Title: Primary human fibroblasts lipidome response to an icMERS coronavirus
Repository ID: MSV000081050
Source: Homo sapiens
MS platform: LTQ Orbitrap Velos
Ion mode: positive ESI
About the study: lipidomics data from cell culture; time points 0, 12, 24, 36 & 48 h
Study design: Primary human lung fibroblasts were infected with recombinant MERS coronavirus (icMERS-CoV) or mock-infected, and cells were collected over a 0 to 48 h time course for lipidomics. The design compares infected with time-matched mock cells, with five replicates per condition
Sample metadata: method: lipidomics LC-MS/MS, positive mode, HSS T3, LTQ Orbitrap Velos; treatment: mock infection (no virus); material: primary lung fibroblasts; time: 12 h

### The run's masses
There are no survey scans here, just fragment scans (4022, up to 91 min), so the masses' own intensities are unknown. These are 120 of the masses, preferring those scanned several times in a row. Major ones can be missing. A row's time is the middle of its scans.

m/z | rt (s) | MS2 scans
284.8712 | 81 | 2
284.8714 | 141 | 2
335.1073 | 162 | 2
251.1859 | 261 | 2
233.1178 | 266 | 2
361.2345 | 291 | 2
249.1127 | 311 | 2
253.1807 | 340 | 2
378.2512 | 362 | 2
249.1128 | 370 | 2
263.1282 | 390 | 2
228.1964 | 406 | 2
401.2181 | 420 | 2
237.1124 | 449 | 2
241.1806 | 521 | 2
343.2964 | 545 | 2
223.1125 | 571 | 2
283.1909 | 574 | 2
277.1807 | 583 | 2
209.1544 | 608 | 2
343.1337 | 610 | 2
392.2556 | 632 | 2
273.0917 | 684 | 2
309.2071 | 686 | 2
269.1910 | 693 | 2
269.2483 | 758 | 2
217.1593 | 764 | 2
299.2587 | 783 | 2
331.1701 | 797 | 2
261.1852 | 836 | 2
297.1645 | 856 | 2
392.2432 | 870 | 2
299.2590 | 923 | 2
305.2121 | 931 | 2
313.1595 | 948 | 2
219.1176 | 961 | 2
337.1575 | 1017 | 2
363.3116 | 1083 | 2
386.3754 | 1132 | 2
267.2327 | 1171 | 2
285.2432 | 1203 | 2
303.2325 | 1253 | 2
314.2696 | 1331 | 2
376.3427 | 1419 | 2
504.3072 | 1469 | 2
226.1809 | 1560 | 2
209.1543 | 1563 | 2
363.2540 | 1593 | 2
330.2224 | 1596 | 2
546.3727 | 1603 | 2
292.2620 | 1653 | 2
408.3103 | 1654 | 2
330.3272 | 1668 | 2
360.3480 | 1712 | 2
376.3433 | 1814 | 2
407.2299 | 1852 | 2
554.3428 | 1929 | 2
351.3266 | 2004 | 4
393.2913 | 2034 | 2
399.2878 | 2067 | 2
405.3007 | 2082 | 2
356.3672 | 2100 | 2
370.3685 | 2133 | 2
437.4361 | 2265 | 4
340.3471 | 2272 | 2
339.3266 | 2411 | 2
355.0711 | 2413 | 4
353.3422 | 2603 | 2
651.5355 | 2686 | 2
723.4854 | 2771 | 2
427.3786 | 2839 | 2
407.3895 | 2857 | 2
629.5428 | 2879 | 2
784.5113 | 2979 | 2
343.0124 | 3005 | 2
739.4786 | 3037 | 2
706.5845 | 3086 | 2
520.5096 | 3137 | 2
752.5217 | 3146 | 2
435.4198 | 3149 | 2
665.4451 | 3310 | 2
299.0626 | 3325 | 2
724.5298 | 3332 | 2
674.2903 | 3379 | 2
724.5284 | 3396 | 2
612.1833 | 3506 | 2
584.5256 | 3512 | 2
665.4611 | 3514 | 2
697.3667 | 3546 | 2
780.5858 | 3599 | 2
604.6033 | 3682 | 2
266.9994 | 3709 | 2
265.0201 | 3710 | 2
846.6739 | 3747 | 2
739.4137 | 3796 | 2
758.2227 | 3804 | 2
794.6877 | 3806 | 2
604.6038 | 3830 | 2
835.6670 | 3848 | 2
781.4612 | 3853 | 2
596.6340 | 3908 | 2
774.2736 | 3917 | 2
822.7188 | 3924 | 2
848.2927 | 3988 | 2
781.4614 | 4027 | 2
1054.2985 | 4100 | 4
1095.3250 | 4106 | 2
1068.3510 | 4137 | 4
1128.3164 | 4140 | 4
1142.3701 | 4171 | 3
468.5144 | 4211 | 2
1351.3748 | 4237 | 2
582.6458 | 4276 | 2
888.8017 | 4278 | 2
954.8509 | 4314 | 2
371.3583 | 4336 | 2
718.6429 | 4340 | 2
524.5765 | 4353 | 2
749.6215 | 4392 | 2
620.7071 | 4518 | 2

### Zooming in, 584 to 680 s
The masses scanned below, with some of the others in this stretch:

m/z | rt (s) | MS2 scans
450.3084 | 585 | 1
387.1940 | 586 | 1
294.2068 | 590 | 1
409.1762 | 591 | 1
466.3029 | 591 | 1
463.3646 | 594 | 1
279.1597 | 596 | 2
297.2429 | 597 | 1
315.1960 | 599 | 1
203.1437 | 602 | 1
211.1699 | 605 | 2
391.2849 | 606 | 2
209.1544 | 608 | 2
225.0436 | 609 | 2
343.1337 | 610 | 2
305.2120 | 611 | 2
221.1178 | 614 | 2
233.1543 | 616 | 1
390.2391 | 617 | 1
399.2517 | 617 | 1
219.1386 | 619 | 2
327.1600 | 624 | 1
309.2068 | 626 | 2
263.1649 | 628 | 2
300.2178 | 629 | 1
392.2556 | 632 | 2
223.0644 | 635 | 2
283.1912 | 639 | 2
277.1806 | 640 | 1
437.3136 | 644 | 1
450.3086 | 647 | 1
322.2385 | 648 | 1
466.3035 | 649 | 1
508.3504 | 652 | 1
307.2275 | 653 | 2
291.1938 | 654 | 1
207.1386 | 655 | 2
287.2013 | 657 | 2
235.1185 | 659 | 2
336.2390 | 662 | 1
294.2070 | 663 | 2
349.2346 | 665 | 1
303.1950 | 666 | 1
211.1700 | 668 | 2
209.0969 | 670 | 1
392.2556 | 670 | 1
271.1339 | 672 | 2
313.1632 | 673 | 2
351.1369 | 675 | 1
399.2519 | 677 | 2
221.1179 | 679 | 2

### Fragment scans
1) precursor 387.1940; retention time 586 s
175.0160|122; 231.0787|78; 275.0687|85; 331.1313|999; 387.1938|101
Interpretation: Precursor loses C4H8 to 331.1313. Candidate ion formulas, none certain: C19H32O6P+ 0.55; C24H28NaO3+ 0.09. The first would be C19H31O6P as [M+H]+. If C19H32O6P+: assigned product ions: 331.1313 C15H24O6P+, 275.0687 C11H16O6P+, 231.0787 C10H16O4P+, 175.0160 C6H8O4P+. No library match.

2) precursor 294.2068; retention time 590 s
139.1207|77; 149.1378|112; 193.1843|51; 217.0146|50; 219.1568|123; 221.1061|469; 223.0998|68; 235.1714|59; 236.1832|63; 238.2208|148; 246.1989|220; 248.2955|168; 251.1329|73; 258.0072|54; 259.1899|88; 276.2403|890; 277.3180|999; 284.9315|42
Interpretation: Tentative composition C17H28NO3+. Some main peaks are unassigned, so the spectrum may be mixed.

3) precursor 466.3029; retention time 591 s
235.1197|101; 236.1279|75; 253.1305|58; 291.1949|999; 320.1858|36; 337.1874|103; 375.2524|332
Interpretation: Formula: undetermined. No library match.

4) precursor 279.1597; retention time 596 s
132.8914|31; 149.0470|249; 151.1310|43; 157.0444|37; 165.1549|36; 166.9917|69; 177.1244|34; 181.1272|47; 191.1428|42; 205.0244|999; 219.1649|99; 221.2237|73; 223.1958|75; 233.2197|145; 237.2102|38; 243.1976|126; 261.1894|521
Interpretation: The ion is C16H23O4+. This scan alone may not settle the call. Some main peaks are unassigned, so the spectrum may be mixed.

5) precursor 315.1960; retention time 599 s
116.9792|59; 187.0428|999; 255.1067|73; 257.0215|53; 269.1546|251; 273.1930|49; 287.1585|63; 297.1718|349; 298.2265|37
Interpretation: Tentative composition C20H27O3+. Some main peaks are unassigned, so the spectrum may be mixed.

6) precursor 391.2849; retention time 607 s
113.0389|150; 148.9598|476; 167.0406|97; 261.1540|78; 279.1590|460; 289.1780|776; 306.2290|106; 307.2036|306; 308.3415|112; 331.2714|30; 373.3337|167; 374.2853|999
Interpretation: Tentative composition C24H39O4+. Some main peaks are unassigned, so the spectrum may be mixed.

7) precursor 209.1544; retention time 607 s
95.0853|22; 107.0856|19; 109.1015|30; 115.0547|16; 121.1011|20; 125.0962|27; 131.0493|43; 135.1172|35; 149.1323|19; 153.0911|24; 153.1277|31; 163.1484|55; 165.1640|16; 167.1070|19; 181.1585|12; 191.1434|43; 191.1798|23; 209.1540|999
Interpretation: Likely formula C13H20O2 ([M+H]+, ion C13H21O2+). Estimated probability 0.75.
Peaks: 209.1540 = C13H21O2+ (precursor); 191.1434 = C13H19O+ (H2O lost); 181.1585 = C12H21O+ (CO lost); 167.1070 = C10H15O2+ (C3H6 lost); 165.1640 = C12H21+ (CO2 lost); 163.1484 = C12H19+ (CH2O2 lost); 153.1277 = C10H17O+ (C3H4O lost); 153.0911 = C9H13O2+ (C4H8 lost); 149.1323 = C11H17+ (C2H4O2 lost); 135.1172 = C10H15+ (C3H6O2 lost); 125.0962 = C8H13O+ (C5H8O lost); 121.1011 = C9H13+ (C4H8O2 lost); 109.1015 = C8H13+ (C5H8O2 lost); 107.0856 = C8H11+ (C5H10O2 lost); 95.0853 = C7H11+ (C6H10O2 lost)

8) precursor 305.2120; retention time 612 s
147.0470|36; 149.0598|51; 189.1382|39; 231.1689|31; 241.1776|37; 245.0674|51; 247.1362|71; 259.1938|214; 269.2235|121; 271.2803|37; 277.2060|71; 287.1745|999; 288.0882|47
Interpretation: The ion is C19H29O3+. This scan alone may not settle the call. Some main peaks are unassigned, so the spectrum may be mixed.

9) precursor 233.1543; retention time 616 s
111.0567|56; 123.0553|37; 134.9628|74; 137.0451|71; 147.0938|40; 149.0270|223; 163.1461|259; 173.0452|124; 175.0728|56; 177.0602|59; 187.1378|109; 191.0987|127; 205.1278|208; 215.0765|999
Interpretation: The ion is C15H21O2+. This scan alone may not settle the call. Some main peaks are unassigned, so the spectrum may be mixed.

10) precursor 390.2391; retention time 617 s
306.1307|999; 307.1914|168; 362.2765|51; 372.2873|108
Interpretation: The ion is C21H32N3O4+. This scan alone may not settle the call. Some main peaks are unassigned, so the spectrum may be mixed.

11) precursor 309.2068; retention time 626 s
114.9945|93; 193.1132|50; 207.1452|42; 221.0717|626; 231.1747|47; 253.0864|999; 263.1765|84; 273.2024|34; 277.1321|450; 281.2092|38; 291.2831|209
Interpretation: The ion is C18H29O4+. This scan alone may not settle the call. Some main peaks are unassigned, so the spectrum may be mixed.

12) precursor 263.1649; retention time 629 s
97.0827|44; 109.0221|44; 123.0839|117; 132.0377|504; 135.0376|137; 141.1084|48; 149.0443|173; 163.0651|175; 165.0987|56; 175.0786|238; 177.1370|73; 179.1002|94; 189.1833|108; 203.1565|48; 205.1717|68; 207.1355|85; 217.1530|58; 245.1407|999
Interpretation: The ion is C16H23O3+. This scan alone may not settle the call. Some main peaks are unassigned, so the spectrum may be mixed.

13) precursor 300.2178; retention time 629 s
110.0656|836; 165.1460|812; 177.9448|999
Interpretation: The ion is C16H30NO4+. This scan alone may not settle the call.

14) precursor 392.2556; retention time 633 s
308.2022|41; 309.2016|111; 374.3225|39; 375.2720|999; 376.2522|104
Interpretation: The ion is C21H34N3O4+. This scan alone may not settle the call. Some main peaks are unassigned, so the spectrum may be mixed.

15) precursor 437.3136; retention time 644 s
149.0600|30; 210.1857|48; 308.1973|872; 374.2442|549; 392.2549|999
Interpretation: Tentative composition C23H41N4O4+. Estimated probability 0.54.
Peaks: 392.2549 = C21H34N3O4+ (C2H7N lost); 374.2442 = C21H32N3O3+; 308.1973 = C16H26N3O3+ (C7H15NO lost); 210.1857 = C13H24NO+

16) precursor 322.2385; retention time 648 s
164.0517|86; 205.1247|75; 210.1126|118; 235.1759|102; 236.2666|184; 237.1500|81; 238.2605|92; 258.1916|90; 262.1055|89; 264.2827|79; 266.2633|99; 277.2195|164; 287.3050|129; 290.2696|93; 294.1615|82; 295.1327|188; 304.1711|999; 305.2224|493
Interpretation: Tentative composition C19H32NO3+. Some main peaks are unassigned, so the spectrum may be mixed.

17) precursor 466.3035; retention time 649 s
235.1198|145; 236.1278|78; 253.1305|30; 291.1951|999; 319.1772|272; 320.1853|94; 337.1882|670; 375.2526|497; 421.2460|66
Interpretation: Formula: undetermined. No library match.

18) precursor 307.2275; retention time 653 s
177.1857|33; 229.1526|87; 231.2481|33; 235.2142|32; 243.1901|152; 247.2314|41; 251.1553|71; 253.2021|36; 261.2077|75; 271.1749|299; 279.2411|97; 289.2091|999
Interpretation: The ion is C19H31O3+. This scan alone may not settle the call. Some main peaks are unassigned, so the spectrum may be mixed.

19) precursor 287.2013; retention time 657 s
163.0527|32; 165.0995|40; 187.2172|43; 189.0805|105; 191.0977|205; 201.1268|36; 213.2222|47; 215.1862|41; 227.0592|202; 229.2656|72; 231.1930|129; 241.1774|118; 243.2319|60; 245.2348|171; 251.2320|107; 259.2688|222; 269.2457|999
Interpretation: The ion is C19H27O2+. This scan alone may not settle the call. Some main peaks are unassigned, so the spectrum may be mixed.

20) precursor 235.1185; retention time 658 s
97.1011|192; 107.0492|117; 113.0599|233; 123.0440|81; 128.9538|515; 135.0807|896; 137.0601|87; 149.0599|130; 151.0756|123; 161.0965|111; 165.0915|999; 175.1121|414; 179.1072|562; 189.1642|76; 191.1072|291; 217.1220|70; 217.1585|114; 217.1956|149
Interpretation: Fragments with one fitting formula: 113.0599 C6H9O2+, 97.1011 C7H13+. Formula: undetermined. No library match.

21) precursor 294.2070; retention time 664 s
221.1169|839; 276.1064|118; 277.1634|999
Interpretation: Tentative composition C17H28NO3+. Some main peaks are unassigned, so the spectrum may be mixed.

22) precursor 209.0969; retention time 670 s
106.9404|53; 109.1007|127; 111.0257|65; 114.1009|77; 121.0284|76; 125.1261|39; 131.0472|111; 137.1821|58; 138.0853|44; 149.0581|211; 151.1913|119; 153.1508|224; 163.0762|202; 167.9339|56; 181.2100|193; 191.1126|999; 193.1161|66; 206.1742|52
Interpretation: The ion is C15H13O+. This scan alone may not settle the call. Some main peaks are unassigned, so the spectrum may be mixed.

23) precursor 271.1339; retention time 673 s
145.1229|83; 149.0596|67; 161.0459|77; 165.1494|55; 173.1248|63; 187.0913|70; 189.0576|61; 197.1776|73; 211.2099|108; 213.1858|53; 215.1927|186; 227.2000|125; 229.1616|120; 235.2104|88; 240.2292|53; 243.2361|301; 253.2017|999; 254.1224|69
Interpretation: The ion is C17H19O3+. This scan alone may not settle the call. Some main peaks are unassigned, so the spectrum may be mixed.

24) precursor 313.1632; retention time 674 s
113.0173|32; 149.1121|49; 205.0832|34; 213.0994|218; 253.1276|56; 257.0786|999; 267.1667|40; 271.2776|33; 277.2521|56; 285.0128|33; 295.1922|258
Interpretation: Tentative composition C14H26NaO6+. This scan alone may not settle the call. Some main peaks are unassigned, so the spectrum may be mixed.

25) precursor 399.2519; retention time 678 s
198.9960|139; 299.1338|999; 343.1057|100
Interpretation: The ion is C18H40O7P+. This scan alone may not settle the call. Some main peaks are unassigned, so the spectrum may be mixed.

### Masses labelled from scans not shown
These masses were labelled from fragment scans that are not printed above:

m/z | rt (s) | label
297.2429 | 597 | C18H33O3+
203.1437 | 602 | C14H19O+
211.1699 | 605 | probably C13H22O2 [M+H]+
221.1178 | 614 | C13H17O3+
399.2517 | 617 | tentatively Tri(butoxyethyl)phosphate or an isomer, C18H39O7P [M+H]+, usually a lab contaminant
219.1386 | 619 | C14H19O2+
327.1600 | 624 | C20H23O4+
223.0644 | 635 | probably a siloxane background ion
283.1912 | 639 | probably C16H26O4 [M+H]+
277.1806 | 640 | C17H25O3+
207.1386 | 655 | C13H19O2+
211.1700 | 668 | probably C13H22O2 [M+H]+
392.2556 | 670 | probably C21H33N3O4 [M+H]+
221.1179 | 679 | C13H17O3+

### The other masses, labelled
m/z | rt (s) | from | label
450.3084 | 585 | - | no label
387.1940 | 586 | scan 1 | no label
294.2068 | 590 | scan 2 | tentatively C17H28NO3+ (the spectrum may be mixed)
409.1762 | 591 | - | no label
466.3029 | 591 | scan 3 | no label
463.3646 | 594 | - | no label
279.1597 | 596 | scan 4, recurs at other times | probably C16H23O4+ (the spectrum may be mixed) (perhaps background, or a peak's tail)
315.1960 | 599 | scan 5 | tentatively C20H27O3+ (the spectrum may be mixed)
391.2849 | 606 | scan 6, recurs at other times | tentatively C24H39O4+ (the spectrum may be mixed) (perhaps background, or a peak's tail)
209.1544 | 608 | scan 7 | probably C13H20O2 [M+H]+
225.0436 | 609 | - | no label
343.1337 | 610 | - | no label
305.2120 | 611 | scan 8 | probably C19H29O3+ (the spectrum may be mixed)
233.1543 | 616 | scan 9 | probably C15H21O2+ (the spectrum may be mixed)
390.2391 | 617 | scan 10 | probably C21H32N3O4+ (the spectrum may be mixed)
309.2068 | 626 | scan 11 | probably C18H29O4+ (the spectrum may be mixed)
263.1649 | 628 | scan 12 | probably C16H23O3+ (the spectrum may be mixed)
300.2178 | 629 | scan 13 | probably C16H30NO4+
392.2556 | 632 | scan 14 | probably C21H34N3O4+ (the spectrum may be mixed)
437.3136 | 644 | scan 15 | tentatively C23H41N4O4+
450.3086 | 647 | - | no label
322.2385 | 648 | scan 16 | tentatively C19H32NO3+ (the spectrum may be mixed)
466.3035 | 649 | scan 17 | no label
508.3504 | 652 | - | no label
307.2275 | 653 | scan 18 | probably C19H31O3+ (the spectrum may be mixed)
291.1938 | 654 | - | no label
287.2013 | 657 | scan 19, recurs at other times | probably C19H27O2+ (the spectrum may be mixed) (perhaps background, or a peak's tail)
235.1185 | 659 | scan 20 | no label
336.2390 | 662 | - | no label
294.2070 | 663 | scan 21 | tentatively C17H28NO3+ (the spectrum may be mixed)
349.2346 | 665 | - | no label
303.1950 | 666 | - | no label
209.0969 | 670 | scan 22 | probably C15H13O+ (the spectrum may be mixed)
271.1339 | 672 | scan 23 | probably C17H19O3+ (the spectrum may be mixed)
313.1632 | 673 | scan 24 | tentatively C14H26NaO6+ (the spectrum may be mixed)
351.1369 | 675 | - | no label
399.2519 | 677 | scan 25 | probably C18H40O7P+ (the spectrum may be mixed)